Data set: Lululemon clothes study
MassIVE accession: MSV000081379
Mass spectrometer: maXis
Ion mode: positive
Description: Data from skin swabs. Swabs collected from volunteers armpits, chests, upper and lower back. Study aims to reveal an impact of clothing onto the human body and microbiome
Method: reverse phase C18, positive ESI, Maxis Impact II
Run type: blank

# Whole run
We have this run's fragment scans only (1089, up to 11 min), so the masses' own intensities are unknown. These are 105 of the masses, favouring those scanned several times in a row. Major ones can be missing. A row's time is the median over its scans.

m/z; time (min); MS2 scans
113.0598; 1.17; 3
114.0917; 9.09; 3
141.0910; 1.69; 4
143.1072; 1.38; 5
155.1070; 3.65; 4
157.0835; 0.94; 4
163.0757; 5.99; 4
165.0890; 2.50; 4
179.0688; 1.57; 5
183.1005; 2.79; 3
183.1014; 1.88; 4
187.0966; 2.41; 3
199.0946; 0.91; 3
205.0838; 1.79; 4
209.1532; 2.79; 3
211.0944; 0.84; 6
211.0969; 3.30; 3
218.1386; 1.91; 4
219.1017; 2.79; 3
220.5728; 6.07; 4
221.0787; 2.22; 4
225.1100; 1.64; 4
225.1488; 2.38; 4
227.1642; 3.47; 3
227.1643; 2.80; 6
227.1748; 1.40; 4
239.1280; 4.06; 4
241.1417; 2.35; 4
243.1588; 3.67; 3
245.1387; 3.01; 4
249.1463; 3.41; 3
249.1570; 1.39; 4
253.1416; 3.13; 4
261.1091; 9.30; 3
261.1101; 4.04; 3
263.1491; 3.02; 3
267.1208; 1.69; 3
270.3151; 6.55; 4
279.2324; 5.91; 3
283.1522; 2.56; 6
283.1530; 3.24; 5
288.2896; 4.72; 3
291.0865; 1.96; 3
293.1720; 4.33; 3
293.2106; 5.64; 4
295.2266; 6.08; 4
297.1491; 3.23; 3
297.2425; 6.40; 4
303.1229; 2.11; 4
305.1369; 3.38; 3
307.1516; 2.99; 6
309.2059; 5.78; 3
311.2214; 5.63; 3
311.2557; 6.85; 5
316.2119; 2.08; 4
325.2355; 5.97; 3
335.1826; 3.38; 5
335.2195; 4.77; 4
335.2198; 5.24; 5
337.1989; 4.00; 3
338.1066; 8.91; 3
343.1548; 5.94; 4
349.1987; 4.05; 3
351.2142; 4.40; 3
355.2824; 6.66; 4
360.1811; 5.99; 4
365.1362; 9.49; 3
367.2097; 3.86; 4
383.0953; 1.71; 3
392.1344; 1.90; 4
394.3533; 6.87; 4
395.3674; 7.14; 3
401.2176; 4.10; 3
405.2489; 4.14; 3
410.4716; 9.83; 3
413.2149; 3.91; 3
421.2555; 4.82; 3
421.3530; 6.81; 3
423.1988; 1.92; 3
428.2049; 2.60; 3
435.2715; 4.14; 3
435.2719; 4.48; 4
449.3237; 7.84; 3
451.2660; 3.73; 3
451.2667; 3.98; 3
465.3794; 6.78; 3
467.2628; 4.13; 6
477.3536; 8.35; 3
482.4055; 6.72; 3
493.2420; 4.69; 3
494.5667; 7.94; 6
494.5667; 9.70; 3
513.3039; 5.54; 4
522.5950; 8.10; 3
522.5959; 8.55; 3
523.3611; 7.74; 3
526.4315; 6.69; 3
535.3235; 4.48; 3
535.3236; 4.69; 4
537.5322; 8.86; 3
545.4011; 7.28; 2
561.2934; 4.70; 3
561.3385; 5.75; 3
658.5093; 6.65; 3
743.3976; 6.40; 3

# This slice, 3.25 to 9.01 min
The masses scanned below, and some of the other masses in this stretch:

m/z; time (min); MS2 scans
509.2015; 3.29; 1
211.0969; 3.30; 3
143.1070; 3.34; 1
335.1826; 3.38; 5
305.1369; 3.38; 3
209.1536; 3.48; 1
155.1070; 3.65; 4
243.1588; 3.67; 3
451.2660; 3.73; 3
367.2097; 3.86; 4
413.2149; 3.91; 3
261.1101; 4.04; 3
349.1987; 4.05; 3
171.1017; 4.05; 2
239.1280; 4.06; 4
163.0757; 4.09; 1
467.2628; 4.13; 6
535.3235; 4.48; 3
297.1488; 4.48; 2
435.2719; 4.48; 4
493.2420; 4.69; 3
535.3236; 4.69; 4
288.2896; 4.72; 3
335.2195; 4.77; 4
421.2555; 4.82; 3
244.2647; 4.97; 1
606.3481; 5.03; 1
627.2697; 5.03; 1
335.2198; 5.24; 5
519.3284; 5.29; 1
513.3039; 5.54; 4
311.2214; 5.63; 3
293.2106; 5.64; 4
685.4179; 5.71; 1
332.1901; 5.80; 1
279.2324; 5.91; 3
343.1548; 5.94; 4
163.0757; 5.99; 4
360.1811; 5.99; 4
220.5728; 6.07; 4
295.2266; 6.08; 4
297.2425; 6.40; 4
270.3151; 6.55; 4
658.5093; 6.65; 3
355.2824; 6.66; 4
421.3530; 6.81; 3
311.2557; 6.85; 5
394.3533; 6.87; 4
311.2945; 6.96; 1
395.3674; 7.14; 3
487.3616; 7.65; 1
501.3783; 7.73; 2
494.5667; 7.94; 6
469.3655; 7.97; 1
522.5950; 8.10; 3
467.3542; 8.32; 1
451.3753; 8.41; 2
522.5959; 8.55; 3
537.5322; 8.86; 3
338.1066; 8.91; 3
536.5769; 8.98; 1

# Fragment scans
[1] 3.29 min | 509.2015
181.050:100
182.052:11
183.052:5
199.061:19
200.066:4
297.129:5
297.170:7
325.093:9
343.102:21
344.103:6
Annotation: C25H33O11+; most likely C25H32O11 as [M+H]+. No structure assigned. Estimated probability 0.93. Class: Tannins.
Peaks:
- 343.102 C15H19O9+
- 325.093 C15H17O8+
- 297.170 C16H25O5+
- 297.129 C22H17O+
- 199.061 C9H11O5+
- 183.052 C5H11O7+
- 181.050 C9H9O4+

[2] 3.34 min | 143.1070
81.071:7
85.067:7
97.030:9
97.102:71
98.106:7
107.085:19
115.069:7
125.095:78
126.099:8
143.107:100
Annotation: C8H15O2+; most likely C8H14O2 as [M+H]+. No structure assigned. Estimated probability 0.96. Class: Lactones.
Peaks:
- 143.107 C8H15O2+ (precursor)
- 125.095 C8H13O+
- 107.085 C8H11+
- 97.102 C7H13+
- 81.071 C6H9+
Structure candidates for C8H14O2 [M+H]+, most likely first:
- CCCC1CCCC(=O)O1 (21%)
- gamma-Octanolactone, CCCCC1CCC(=O)O1 (12%)
- other (67%)

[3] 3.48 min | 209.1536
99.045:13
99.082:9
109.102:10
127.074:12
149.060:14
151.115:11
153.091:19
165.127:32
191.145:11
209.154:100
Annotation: Ion formula C13H21O2+; adduct and structure open. Estimated probability 0.98.
Peaks:
- 209.154 C13H21O2+ (precursor)
- 191.145 C13H19O+
- 165.127 C11H17O+
- 153.091 C9H13O2+
- 127.074 C7H11O2+
- 109.102 C8H13+
- 99.082 C6H11O+
- 99.045 C5H7O2+
Structure candidates for C13H20O2 [M+H]+, most likely first:
- CC(=O)C=CC12OC1(C)CCCC2(C)C (46%)
- CC1CC=C2C(C)(C)CC(=O)CC2(C)O1 (8%)
- other (46%)

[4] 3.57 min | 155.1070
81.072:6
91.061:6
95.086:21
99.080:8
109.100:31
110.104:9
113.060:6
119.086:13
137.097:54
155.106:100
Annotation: C9H15O2+; most likely C9H14O2 as [M+H]+. No structure assigned. Estimated probability 0.93. Class: Lactones.
Peaks:
- 155.106 C9H15O2+ (precursor)
- 137.097 C9H13O+
- 119.086 C9H11+
- 113.060 C6H9O2+
- 109.100 C8H13+
- 99.080 C6H11O+
- 95.086 C7H11+
Structure candidates for C9H14O2 [M+H]+, most likely first:
- Octahydrocoumarin, trans-(-)-, O=C1CCC2CCCCC2O1 (33%)
- 5-pent-1-enyloxolan-2-one, CCCC=CC1CCC(=O)O1 (18%)
- 5-(3-methylbut-1-enyl)oxolan-2-one, CC(C)C=CC1CCC(=O)O1 (5%)
- 5-(2,2-dimethylcyclopropyl)oxolan-2-one, CC1(C)CC1C1CCC(=O)O1 (3%)
- other (41%)

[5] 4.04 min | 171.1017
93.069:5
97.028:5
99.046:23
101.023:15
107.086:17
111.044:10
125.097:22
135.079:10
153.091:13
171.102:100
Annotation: Ion formula C9H15O3+; adduct and structure open. Estimated probability 1.00.
Peaks:
- 171.102 C9H15O3+ (precursor)
- 153.091 C9H13O2+
- 135.079 C9H11O+
- 125.097 C8H13O+
- 111.044 C6H7O2+
- 107.086 C8H11+
- 101.023 C4H5O3+
- 99.046 C5H7O2+
- 97.028 C5H5O2+
- 93.069 C7H9+

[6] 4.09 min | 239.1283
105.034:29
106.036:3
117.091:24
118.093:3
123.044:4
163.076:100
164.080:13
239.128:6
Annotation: Ion formula C13H19O4+; adduct and structure open. Estimated probability 1.00. Class: Benzene and substituted derivatives.
Peaks:
- 239.128 C13H19O4+ (precursor)
- 163.076 C10H11O2+
- 117.091 C6H13O2+
- 105.034 C7H5O+

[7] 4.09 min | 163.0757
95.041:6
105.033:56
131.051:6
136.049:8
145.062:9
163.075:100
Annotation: Ion formula C10H11O2+; adduct and structure open. May be an in-source fragment. Estimated probability 1.00.
Peaks:
- 163.075 C10H11O2+ (precursor)
- 131.051 C9H7O+
- 105.033 C7H5O+

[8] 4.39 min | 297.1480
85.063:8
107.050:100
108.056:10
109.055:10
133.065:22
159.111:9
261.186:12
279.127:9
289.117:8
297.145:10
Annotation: Ion formula C19H21O3+; adduct and structure open. Estimated probability 0.99.
Peaks:
- 297.145 C19H21O3+ (precursor)
- 133.065 C9H9O+
- 107.050 C7H7O+
- 85.063 C5H9O+

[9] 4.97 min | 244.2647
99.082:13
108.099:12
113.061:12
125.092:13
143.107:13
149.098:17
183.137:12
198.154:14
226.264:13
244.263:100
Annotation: Best ion formula, uncertain: C15H34NO+. A better scan would help confirm this. Some main peaks are unassigned, so the spectrum may be mixed.

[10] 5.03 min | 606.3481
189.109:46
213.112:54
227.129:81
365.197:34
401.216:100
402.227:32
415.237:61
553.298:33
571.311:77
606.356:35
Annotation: Ion formula C29H52NO12+; adduct and structure open. Estimated probability 0.98. Class: Glycerolipids.
Peaks:
- 606.356 C29H52NO12+ (precursor)
- 571.311 C29H47O11+
- 553.298 C29H45O10+
- 415.237 C21H35O8+
- 401.216 C20H33O8+
- 227.129 C12H19O4+
- 213.112 C11H17O4+

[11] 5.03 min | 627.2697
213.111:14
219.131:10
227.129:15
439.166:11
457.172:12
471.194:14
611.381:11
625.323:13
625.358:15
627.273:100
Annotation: Best ion formula, uncertain: C29H48KO12+. Another ion of the same compound would help confirm this. Estimated probability 0.74.
Peaks:
- 627.273 C29H48KO12+ (precursor)
- 471.194 C21H36KO9+
- 227.129 C12H19O4+
- 213.111 C11H17O4+

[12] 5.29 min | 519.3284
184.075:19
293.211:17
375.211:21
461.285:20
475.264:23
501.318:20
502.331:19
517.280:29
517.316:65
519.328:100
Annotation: Precursor loses H2O to 501.318.

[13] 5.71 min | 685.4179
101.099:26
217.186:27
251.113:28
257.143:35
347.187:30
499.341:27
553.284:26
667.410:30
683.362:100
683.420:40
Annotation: Precursor loses H2O to 667.410.

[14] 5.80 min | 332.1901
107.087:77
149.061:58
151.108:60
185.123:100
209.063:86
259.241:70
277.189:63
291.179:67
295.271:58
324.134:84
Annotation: Small ions: 107.087 C8H11+.

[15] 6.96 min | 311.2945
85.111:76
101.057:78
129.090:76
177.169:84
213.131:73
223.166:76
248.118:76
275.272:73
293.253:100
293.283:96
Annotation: Best ion formula, uncertain: C20H39O2+. Some main peaks are unassigned, so the spectrum may be mixed.

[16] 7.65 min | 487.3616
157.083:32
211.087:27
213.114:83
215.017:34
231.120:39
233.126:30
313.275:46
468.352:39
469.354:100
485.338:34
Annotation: Precursor loses H2O to 469.354.

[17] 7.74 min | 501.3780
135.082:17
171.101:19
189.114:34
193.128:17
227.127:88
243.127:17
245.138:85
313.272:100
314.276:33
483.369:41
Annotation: Ion formula C28H53O7+; adduct and structure open. Another ion of the same compound would help confirm this. Estimated probability 0.90.
Peaks:
- 483.369 C28H51O6+
- 313.272 C19H37O3+
- 245.138 C12H21O5+
- 227.127 C12H19O4+
- 189.114 C9H17O4+
- 171.101 C9H15O3+
- 135.082 C9H11O+

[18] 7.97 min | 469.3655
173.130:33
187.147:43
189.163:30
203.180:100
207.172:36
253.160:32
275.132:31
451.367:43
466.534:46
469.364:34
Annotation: Best ion formula, uncertain: C31H49O3+. Estimated probability 0.54.
Peaks:
- 469.364 C31H49O3+ (precursor)
- 253.160 C18H21O+
- 207.172 C14H23O+
- 203.180 C15H23+
- 189.163 C14H21+
- 187.147 C14H19+

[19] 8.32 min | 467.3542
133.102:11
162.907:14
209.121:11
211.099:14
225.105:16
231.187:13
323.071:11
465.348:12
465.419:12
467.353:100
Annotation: Best ion formula, uncertain: C29H48NaO3+. Another ion of the same compound would help confirm this.

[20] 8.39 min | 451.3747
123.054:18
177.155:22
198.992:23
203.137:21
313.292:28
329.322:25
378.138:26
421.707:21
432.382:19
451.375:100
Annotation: Ion formula C26H52NaO4+; adduct and structure open. Another ion of the same compound would help confirm this. Some main peaks are unassigned, so the spectrum may be mixed.

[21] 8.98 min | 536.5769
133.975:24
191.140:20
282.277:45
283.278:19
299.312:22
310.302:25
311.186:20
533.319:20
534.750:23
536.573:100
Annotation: Best ion formula, uncertain: C36H74NO+. A better scan would help confirm this. Some main peaks are unassigned, so the spectrum may be mixed.

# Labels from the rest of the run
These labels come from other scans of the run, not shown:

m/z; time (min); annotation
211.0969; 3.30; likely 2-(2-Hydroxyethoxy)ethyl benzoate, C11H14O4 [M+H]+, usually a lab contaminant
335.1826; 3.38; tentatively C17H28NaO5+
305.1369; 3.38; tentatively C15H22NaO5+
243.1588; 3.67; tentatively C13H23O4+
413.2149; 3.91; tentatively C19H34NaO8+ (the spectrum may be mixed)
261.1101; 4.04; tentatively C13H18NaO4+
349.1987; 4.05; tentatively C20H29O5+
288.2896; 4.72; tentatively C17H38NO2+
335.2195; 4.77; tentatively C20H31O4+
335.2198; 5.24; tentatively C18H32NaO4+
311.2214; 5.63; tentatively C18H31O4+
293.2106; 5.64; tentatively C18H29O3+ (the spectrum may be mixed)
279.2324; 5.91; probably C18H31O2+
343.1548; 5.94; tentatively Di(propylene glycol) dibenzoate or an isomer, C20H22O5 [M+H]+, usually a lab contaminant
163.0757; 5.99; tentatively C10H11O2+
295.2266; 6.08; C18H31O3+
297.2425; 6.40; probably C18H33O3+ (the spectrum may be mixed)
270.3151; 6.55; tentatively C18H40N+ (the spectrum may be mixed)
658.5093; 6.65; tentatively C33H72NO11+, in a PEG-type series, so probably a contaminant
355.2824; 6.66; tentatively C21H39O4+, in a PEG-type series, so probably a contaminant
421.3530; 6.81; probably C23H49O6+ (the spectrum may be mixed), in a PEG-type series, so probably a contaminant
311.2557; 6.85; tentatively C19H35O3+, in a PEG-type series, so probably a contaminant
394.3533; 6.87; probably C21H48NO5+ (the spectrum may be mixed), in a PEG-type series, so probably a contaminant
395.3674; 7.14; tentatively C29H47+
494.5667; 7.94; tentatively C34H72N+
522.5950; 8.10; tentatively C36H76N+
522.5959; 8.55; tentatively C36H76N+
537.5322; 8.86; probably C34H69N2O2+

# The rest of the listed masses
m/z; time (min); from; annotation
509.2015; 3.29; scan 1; probably C25H32O11 [M+H]+
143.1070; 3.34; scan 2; probably C8H14O2 [M+H]+
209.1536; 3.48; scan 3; C13H21O2+
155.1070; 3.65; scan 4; probably C9H14O2 [M+H]+
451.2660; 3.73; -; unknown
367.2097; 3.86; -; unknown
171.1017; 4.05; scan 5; C9H15O3+
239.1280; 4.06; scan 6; C13H19O4+
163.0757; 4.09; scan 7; C10H11O2+
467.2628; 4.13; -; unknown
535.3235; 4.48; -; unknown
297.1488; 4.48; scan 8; C19H21O3+
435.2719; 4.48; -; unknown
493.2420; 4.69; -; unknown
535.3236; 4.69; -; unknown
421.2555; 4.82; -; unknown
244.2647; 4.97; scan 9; tentatively C15H34NO+ (the spectrum may be mixed)
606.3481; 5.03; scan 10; C29H52NO12+
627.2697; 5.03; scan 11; tentatively C29H48KO12+
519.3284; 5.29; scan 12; unknown
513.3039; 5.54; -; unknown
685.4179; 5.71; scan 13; unknown
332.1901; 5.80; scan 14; unknown
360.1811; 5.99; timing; probably [M+NH4]+ of the molecule that gives 343.1548 (tentatively Di(propylene glycol) dibenzoate or an isomer), usually a lab contaminant
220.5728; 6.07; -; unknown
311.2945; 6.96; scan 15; tentatively C20H39O2+ (the spectrum may be mixed)
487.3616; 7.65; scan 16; unknown
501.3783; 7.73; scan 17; probably C28H53O7+
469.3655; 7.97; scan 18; tentatively C31H49O3+
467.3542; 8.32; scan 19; tentatively C29H48NaO3+
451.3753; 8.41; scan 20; probably C26H52NaO4+ (the spectrum may be mixed)
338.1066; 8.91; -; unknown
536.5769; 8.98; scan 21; tentatively C36H74NO+ (the spectrum may be mixed)

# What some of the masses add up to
- At 5.94 min, 2 masses probably come from one molecule, tentatively Di(propylene glycol) dibenzoate or an isomer (C20H22O5), usually a lab contaminant: 343.1548 [M+H]+ and 360.1811 [M+NH4]+.